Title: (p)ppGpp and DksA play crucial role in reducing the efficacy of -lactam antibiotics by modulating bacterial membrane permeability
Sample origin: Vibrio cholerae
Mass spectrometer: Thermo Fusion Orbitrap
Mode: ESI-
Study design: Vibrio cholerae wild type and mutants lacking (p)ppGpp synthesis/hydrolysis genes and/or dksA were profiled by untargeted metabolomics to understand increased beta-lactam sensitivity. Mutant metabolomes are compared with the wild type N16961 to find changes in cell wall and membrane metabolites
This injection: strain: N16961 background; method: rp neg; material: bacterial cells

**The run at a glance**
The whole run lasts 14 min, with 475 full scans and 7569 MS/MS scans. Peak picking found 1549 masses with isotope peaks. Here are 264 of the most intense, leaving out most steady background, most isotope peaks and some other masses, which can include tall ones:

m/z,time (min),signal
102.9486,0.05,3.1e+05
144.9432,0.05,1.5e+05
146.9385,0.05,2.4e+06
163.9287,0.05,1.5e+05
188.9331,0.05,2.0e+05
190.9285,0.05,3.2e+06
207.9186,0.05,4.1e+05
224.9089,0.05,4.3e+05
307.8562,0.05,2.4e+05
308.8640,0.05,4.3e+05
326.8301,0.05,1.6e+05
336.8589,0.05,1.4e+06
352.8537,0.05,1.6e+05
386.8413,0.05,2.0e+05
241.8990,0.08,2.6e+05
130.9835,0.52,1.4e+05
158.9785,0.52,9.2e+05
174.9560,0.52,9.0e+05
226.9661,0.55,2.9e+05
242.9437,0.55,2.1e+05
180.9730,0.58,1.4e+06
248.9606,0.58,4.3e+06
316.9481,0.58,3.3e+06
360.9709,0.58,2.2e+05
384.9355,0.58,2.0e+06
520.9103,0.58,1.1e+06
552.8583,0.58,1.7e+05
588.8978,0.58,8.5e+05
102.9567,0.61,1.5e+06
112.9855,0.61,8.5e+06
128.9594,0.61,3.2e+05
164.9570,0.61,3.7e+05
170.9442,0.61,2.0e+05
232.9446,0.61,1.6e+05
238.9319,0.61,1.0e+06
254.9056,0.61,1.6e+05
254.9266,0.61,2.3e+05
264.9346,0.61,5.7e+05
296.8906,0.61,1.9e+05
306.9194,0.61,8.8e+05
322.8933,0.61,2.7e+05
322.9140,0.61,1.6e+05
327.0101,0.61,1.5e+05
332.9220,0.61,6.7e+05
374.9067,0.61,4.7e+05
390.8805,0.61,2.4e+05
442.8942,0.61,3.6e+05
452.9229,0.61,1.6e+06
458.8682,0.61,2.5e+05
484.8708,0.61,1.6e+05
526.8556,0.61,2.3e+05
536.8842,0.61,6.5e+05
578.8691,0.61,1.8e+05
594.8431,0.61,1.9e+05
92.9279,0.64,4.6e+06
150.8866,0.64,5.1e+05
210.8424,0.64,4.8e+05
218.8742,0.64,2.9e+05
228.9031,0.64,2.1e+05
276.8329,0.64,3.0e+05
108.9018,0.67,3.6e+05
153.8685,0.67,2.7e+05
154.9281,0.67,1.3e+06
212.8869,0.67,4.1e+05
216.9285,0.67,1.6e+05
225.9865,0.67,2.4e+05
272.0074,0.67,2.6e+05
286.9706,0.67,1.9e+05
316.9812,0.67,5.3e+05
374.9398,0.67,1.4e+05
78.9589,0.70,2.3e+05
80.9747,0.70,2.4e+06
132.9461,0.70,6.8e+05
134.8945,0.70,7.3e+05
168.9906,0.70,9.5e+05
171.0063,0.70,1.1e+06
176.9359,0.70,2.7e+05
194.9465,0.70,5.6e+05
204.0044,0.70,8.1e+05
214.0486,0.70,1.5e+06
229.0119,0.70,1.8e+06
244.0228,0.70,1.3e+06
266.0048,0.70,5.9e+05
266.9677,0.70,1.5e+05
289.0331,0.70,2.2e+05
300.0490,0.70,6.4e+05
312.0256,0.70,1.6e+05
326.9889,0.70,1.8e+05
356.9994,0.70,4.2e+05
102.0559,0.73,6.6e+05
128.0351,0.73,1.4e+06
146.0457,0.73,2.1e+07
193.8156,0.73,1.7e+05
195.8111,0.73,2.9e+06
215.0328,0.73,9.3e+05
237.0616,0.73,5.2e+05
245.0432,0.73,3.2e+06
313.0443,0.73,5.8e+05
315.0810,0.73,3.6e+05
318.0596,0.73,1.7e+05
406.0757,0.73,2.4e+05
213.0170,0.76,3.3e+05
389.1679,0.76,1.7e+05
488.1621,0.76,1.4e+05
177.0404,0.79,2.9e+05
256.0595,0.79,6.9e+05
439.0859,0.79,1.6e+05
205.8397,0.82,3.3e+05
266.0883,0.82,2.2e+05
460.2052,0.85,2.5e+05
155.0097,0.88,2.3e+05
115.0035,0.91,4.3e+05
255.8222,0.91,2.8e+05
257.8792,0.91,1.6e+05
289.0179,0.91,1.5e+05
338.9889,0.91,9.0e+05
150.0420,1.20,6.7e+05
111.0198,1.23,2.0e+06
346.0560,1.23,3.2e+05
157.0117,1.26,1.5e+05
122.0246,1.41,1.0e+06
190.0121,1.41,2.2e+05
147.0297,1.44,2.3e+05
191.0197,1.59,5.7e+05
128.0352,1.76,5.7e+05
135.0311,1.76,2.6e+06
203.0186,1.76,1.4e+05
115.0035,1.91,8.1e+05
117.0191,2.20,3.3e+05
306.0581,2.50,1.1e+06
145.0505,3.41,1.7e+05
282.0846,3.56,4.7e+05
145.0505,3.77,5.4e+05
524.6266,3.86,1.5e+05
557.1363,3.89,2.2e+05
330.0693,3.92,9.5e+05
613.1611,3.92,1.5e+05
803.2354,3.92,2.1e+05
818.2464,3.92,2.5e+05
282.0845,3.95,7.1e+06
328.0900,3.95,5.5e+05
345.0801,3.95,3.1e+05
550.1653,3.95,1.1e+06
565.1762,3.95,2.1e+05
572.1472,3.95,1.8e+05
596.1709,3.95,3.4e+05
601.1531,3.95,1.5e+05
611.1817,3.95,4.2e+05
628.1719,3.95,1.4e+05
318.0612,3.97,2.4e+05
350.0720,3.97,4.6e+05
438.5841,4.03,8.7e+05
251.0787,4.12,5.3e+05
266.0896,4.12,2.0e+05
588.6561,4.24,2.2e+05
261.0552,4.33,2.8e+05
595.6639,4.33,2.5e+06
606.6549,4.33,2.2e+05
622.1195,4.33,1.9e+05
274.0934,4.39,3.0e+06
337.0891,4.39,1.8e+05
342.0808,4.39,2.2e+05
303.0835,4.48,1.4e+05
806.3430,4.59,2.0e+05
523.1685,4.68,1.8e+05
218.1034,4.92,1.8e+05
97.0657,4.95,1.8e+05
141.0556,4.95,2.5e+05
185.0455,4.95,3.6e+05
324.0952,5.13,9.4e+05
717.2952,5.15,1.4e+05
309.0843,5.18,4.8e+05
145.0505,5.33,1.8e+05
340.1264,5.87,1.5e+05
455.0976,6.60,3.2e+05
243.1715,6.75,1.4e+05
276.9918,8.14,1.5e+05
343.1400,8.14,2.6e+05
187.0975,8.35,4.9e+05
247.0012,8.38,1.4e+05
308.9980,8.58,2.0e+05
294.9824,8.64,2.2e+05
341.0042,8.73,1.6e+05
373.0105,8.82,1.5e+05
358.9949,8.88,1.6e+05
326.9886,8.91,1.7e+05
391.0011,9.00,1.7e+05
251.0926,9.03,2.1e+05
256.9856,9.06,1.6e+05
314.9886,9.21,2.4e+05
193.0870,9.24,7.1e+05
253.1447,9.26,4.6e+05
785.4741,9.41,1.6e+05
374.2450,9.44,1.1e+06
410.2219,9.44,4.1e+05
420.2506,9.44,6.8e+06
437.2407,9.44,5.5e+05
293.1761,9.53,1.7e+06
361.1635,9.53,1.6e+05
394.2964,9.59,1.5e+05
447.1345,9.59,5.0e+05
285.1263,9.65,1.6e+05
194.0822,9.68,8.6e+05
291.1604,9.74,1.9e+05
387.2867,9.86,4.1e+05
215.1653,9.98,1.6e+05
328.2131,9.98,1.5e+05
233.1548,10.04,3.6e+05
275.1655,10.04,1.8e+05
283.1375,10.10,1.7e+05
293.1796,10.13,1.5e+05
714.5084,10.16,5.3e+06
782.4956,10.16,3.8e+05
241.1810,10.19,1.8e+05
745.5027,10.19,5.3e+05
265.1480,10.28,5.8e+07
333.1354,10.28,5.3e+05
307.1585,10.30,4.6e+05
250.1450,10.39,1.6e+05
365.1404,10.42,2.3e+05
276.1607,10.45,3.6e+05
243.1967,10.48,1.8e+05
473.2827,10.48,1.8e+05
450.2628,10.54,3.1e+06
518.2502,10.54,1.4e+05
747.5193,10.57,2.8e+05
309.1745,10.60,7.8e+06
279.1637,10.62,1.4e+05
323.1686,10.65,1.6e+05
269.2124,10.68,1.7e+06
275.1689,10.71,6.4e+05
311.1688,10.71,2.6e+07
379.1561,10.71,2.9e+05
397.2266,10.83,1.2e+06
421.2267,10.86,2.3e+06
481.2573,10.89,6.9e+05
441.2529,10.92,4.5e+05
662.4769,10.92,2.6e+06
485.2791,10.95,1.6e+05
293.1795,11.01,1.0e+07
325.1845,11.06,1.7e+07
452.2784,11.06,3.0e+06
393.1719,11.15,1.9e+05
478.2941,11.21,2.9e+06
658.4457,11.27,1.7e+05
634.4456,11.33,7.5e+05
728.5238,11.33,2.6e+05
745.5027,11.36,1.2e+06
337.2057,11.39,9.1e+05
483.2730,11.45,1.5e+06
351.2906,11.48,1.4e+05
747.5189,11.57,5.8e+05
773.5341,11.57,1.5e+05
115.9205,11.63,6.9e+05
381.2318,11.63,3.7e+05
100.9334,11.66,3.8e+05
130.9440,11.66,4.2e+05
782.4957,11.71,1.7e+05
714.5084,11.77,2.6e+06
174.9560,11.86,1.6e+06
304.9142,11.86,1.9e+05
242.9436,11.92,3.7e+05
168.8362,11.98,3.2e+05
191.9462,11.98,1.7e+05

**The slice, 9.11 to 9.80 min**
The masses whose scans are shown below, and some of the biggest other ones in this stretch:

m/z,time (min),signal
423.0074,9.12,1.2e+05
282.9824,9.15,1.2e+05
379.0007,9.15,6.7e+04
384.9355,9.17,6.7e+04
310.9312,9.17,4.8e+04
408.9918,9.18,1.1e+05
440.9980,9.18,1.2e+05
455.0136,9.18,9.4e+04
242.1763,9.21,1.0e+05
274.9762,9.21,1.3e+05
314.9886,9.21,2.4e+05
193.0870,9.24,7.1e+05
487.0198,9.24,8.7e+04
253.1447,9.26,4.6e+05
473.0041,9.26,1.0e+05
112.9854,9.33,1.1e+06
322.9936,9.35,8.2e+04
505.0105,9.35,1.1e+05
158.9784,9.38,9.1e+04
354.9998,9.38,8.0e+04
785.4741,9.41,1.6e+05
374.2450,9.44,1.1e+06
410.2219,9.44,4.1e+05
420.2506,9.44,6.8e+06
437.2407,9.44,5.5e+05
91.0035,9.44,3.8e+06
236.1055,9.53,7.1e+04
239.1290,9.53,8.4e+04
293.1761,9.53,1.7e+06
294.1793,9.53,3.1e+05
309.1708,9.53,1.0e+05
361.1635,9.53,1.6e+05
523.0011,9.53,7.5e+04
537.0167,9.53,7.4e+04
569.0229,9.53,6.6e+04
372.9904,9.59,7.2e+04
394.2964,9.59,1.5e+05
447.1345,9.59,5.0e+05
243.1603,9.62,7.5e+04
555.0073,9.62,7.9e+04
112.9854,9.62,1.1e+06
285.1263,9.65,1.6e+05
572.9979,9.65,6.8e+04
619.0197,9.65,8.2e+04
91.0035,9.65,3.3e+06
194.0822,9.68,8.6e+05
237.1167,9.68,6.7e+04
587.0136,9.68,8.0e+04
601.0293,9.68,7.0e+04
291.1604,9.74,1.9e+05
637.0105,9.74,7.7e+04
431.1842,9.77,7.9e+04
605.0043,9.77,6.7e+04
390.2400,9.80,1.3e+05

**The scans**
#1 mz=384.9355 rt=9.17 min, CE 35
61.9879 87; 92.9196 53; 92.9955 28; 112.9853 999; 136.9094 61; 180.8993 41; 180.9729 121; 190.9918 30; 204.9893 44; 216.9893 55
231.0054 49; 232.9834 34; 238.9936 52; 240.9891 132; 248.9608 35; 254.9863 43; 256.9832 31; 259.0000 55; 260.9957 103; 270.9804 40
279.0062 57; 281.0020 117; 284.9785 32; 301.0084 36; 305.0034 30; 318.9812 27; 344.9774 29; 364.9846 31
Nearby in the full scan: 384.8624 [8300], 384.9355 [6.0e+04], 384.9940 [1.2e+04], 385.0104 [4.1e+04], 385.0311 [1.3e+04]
Likely inorganic or metal-containing ion. A better scan would help confirm this. The spectrum may be mixed.

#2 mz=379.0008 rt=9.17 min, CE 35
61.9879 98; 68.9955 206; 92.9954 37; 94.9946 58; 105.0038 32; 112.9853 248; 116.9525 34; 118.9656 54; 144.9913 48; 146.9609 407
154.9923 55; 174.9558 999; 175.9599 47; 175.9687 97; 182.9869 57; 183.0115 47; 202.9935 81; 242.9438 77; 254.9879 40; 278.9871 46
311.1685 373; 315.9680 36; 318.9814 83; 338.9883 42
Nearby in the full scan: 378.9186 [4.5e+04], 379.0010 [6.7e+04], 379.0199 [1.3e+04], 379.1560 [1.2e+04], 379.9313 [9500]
Likely inorganic or metal-containing ion. The spectrum may be mixed.

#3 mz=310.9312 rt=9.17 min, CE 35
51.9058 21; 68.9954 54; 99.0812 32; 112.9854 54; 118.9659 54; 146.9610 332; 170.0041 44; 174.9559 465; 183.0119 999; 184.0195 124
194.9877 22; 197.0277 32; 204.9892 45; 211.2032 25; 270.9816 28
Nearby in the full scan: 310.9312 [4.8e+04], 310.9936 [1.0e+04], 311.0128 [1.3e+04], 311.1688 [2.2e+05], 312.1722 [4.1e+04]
Likely inorganic or metal-containing ion. The spectrum may be mixed.

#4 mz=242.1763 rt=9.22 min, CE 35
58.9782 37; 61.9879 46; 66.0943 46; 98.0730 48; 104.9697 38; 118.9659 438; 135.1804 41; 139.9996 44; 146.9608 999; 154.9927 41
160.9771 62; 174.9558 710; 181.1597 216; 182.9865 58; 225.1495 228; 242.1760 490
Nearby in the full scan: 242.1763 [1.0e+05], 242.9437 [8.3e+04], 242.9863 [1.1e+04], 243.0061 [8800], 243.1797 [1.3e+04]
Ion C13H24NO3-, likely [M-H]- of C13H25NO3; structure open. Much of the strong signal is not assigned to this ion.

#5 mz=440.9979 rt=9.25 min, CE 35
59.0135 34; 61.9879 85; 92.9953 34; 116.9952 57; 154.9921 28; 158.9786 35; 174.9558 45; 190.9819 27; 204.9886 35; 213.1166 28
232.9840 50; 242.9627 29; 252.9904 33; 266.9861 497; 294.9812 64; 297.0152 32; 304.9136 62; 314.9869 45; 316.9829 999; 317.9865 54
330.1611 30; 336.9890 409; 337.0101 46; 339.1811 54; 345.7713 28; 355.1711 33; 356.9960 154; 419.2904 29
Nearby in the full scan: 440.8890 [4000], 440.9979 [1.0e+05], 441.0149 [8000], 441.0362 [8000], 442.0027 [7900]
Likely inorganic or metal-containing ion.

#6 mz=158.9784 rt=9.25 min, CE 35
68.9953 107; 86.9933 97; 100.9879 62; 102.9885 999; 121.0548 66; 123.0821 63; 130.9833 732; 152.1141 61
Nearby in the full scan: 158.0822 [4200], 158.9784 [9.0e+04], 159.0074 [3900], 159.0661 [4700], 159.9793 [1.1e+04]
Probably not a sample metabolite as such: magnesium adduct ion, MgC3H3O6-. A better scan would help confirm this.

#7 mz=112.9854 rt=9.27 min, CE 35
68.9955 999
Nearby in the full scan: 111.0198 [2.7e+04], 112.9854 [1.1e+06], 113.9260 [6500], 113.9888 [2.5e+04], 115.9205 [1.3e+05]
Likely Trifluoroacetic acid, O=C(O)C(F)(F)F (C2HF3O2, [M-H]-). Likely class: Carboxylic acids and derivatives.
Ranked candidates for C2HF3O2 [M-H]-:
Trifluoroacetic acid, O=C(O)C(F)(F)F (0.81)
other (0.19)
Annotated peaks:
68.9955 CF3- (loss of CO2)

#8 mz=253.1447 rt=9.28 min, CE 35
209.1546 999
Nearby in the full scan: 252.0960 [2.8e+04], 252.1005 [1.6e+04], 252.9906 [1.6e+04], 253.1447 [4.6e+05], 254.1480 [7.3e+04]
[M-H]- of C14H22O4; best candidate, uncertain: C=C1C(=O)OC(CCCCCCCC)C1C(=O)O.
Ranked candidates for C14H22O4 [M-H]-:
C=C1C(=O)OC(CCCCCCCC)C1C(=O)O (0.61)
other (0.39)
Annotated peaks:
209.1546 C13H21O2- (loss of CO2)

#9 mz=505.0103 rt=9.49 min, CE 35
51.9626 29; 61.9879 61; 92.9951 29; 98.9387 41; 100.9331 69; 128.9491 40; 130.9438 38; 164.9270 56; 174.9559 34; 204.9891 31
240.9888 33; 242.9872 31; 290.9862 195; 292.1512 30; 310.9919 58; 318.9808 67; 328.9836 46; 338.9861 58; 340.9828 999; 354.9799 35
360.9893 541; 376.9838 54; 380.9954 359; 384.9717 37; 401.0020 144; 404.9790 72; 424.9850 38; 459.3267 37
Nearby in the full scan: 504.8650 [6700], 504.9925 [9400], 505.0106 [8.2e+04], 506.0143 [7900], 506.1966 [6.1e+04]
Likely inorganic or metal-containing ion.

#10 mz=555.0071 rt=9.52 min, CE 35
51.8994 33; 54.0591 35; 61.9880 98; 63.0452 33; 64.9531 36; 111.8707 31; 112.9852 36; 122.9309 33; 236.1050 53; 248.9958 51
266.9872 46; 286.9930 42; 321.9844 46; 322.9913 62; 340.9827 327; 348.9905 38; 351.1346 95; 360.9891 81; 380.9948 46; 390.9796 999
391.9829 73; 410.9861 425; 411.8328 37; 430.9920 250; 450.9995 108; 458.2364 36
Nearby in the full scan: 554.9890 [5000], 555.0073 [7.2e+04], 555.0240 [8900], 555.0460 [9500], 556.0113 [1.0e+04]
Likely inorganic or metal-containing ion.

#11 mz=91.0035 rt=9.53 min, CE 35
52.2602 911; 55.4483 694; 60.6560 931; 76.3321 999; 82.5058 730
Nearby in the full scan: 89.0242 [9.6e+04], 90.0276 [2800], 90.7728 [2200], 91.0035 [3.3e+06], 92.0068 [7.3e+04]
Likely inorganic or metal-containing ion. A better scan would help confirm this.

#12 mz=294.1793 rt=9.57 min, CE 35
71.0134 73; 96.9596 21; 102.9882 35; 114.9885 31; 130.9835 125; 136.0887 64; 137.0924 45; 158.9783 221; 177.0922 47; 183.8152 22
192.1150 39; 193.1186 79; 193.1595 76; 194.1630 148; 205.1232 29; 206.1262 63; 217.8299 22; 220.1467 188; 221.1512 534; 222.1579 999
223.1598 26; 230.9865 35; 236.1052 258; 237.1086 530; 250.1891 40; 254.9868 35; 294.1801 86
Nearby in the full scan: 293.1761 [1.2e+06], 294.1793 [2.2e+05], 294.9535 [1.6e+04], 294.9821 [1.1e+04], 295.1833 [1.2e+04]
Ion formula C17H25O4-; adduct and structure open. The selected precursor is its M+1 isotope peak.

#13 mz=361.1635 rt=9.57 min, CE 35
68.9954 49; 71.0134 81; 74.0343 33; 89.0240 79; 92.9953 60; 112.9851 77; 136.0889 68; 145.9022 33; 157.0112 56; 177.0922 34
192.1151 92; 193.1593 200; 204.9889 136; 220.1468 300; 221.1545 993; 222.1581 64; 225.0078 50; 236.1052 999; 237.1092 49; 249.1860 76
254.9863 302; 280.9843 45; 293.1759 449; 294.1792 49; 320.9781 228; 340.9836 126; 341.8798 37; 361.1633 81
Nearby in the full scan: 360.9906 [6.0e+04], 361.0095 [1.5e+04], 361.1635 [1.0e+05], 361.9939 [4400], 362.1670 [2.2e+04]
[M-H+HCOONa]- of C17H26O4; best candidate, uncertain: CC(C)(C)C1=CC(O)(CCC(=O)O)C=C(C(C)(C)C)C1=O. This ion alone may not settle the call.
Annotated peaks:
68.9954 CH2NaO2-
71.0134 C3H3O2-
89.0240 C3H5O3-
92.9953 C3H2NaO2-
112.9851 C2H2NaO4-
157.0112 C4H6NaO5-
193.1593 C13H21O- (loss of C5H5NaO5)
220.1468 C14H20O2-•
221.1545 C14H21O2- (loss of C4H5NaO4)
236.1052 C13H16O4-•
249.1860 C16H25O2- (loss of C2HNaO4)
293.1759 C17H25O4- (loss of CHNaO2)
361.1633 C18H26NaO6- precursor

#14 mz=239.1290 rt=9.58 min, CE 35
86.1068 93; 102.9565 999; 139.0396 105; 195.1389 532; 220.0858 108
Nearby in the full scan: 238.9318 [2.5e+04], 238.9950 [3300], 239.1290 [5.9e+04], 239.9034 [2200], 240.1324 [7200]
Tentative composition C13H19O4-. Much of the strong signal is not assigned to this ion.

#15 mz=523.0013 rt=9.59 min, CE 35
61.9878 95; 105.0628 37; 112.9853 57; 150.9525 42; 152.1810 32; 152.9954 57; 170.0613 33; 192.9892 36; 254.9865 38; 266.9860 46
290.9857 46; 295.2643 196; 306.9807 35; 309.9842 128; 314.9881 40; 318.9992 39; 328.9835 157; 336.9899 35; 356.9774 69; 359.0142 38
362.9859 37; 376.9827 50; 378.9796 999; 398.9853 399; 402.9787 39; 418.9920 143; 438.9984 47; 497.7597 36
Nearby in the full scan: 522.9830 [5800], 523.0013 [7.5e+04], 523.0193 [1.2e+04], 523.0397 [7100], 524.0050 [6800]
Likely inorganic or metal-containing ion.

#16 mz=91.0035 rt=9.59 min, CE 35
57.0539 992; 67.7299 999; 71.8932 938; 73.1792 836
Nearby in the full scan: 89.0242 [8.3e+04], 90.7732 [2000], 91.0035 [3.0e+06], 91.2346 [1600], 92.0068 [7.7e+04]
Likely inorganic or metal-containing ion. A better scan would help confirm this.

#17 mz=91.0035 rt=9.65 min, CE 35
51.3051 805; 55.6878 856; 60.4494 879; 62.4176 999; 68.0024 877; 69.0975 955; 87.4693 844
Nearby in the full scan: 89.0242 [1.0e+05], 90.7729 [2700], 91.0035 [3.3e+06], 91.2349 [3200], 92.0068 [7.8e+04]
Likely inorganic or metal-containing ion. A better scan would help confirm this.

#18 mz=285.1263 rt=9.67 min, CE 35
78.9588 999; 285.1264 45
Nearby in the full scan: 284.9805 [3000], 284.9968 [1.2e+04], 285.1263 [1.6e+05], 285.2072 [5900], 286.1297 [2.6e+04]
Ion C14H22O4P-, likely [M-H]- of C14H23O4P; structure open. Likely class: Organic phosphoric acids and derivatives. A better scan would help confirm this.
Ranked candidates for C14H23O4P [M-H]-:
(4-octylphenyl) dihydrogen phosphate, CCCCCCCCc1ccc(OP(=O)(O)O)cc1 (0.10)
(2,4-ditert-butylphenyl) dihydrogen phosphate, CC(C)(C)c1ccc(OP(=O)(O)O)c(C(C)(C)C)c1 (0.05)
other (0.85)
Annotated peaks:
78.9588 O3P-
285.1264 C14H22O4P- precursor

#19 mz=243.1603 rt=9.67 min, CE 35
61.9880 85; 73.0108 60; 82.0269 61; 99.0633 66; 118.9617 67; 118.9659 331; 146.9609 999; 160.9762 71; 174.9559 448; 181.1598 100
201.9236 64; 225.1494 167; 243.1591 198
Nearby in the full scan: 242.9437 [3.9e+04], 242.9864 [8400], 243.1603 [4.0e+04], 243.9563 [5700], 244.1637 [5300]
Likely Brassylic acid, O=C(O)CCCCCCCCCCCC(=O)O or a close isomer (C13H24O4, [M-H]-). Much of the strong signal is not assigned to this ion. The spectrum may be mixed.

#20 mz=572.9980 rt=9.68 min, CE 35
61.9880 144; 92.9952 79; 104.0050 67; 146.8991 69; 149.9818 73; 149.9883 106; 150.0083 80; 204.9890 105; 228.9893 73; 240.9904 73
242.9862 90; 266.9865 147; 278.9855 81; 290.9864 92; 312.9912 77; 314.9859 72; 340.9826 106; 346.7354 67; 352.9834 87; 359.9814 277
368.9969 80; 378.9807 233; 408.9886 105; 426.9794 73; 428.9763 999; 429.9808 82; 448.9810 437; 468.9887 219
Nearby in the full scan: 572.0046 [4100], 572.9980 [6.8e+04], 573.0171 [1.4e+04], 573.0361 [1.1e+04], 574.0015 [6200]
Likely inorganic or metal-containing ion.

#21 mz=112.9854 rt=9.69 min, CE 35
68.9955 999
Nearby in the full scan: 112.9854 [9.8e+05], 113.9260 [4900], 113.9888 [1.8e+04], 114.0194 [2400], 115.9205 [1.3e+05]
Likely Trifluoroacetic acid, O=C(O)C(F)(F)F (C2HF3O2, [M-H]-). Likely class: Carboxylic acids and derivatives.
Ranked candidates for C2HF3O2 [M-H]-:
Trifluoroacetic acid, O=C(O)C(F)(F)F (0.81)
other (0.19)
Annotated peaks:
68.9955 CF3- (loss of CO2)

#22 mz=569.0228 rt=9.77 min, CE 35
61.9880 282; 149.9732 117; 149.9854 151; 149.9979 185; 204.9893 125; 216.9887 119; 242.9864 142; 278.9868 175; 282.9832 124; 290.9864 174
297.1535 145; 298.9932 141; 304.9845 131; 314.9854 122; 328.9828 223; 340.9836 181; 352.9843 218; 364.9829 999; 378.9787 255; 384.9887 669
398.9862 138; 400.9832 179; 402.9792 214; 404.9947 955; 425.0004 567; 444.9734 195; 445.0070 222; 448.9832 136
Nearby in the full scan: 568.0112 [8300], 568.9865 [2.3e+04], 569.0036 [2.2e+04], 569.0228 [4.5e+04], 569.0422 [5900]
Likely inorganic or metal-containing ion. The spectrum may be mixed.

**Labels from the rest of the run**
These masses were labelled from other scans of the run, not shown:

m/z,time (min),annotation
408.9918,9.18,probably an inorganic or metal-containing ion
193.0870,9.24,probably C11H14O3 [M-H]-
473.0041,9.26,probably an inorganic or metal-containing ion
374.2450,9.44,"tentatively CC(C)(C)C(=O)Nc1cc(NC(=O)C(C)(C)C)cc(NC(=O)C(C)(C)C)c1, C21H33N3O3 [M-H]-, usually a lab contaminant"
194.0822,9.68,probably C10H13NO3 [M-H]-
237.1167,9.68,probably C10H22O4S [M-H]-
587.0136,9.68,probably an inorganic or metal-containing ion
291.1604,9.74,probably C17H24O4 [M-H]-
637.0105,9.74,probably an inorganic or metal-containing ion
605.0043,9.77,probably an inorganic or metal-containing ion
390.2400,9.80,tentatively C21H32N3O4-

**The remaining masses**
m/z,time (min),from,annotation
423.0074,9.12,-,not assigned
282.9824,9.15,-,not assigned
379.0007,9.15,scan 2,probably an inorganic or metal-containing ion
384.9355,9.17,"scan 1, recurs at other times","probably an inorganic or metal-containing ion (perhaps background, or a peak's tail)"
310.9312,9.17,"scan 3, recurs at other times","probably an inorganic or metal-containing ion (perhaps background, or a peak's tail)"
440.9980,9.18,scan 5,probably an inorganic or metal-containing ion
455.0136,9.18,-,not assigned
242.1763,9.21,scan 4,probably C13H25NO3 [M-H]- (the spectrum may be mixed)
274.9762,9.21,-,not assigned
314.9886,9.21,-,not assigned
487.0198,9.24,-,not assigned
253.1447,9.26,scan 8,"tentatively C=C1C(=O)OC(CCCCCCCC)C1C(=O)O, C14H22O4 [M-H]-"
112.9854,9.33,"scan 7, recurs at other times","likely Trifluoroacetic acid, C2HF3O2 [M-H]-, usually a lab contaminant (perhaps background, or a peak's tail)"
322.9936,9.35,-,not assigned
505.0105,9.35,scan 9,probably an inorganic or metal-containing ion
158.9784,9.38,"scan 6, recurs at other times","probably a magnesium adduct ion (perhaps background, or a peak's tail)"
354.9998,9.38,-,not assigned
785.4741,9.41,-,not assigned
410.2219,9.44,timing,"probably [M+Cl]- of the molecule that gives 374.2450 (C21H33N3O3), usually a lab contaminant"
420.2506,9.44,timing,"probably [M+HCOO]- of the molecule that gives 374.2450 (C21H33N3O3), usually a lab contaminant"
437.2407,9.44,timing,"probably [M+NO3]- of the molecule that gives 374.2450 (C21H33N3O3), usually a lab contaminant"
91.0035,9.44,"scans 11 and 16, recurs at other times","probably an inorganic or metal-containing ion (perhaps background, or a peak's tail)"
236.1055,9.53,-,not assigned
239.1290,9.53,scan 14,tentatively C13H19O4- (the spectrum may be mixed)
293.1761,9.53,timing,"probably [M-H]- of the molecule that gives 361.1635 (tentatively CC(C)(C)C1=CC(O)(CCC(=O)O)C=C(C(C)(C)C)C1=O), usually a lab contaminant"
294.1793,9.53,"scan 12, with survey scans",probably an isotope peak of 293.1761
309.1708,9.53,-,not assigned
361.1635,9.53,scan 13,"tentatively CC(C)(C)C1=CC(O)(CCC(=O)O)C=C(C(C)(C)C)C1=O, C17H26O4 [M-H+HCOONa]-, usually a lab contaminant"
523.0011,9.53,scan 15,probably an inorganic or metal-containing ion
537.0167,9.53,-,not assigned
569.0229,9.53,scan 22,probably an inorganic or metal-containing ion
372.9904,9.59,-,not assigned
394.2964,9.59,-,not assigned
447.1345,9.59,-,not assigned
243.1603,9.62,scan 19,"likely Brassylic acid or an isomer, C13H24O4 [M-H]- (the spectrum may be mixed), usually a lab contaminant"
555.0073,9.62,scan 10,probably an inorganic or metal-containing ion
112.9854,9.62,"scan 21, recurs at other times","likely Trifluoroacetic acid, C2HF3O2 [M-H]-, usually a lab contaminant (perhaps background, or a peak's tail)"
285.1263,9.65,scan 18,probably C14H23O4P [M-H]-
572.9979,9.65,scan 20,probably an inorganic or metal-containing ion
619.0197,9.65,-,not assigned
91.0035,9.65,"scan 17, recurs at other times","probably an inorganic or metal-containing ion (perhaps background, or a peak's tail)"
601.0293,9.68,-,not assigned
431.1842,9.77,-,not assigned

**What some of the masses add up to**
- At 9.44 min, 4 masses probably come from one molecule, tentatively CC(C)(C)C(=O)Nc1cc(NC(=O)C(C)(C)C)cc(NC(=O)C(C)(C)C)c1 (C21H33N3O3), usually a lab contaminant: 374.2450 [M-H]-, 420.2506 [M+HCOO]-, 410.2219 [M+Cl]- and 437.2407 [M+NO3]-.
- At 9.53 min, 2 masses probably come from one molecule, tentatively CC(C)(C)C1=CC(O)(CCC(=O)O)C=C(C(C)(C)C)C1=O (C17H26O4), usually a lab contaminant: 361.1635 [M-H+HCOONa]- and 293.1761 [M-H]-.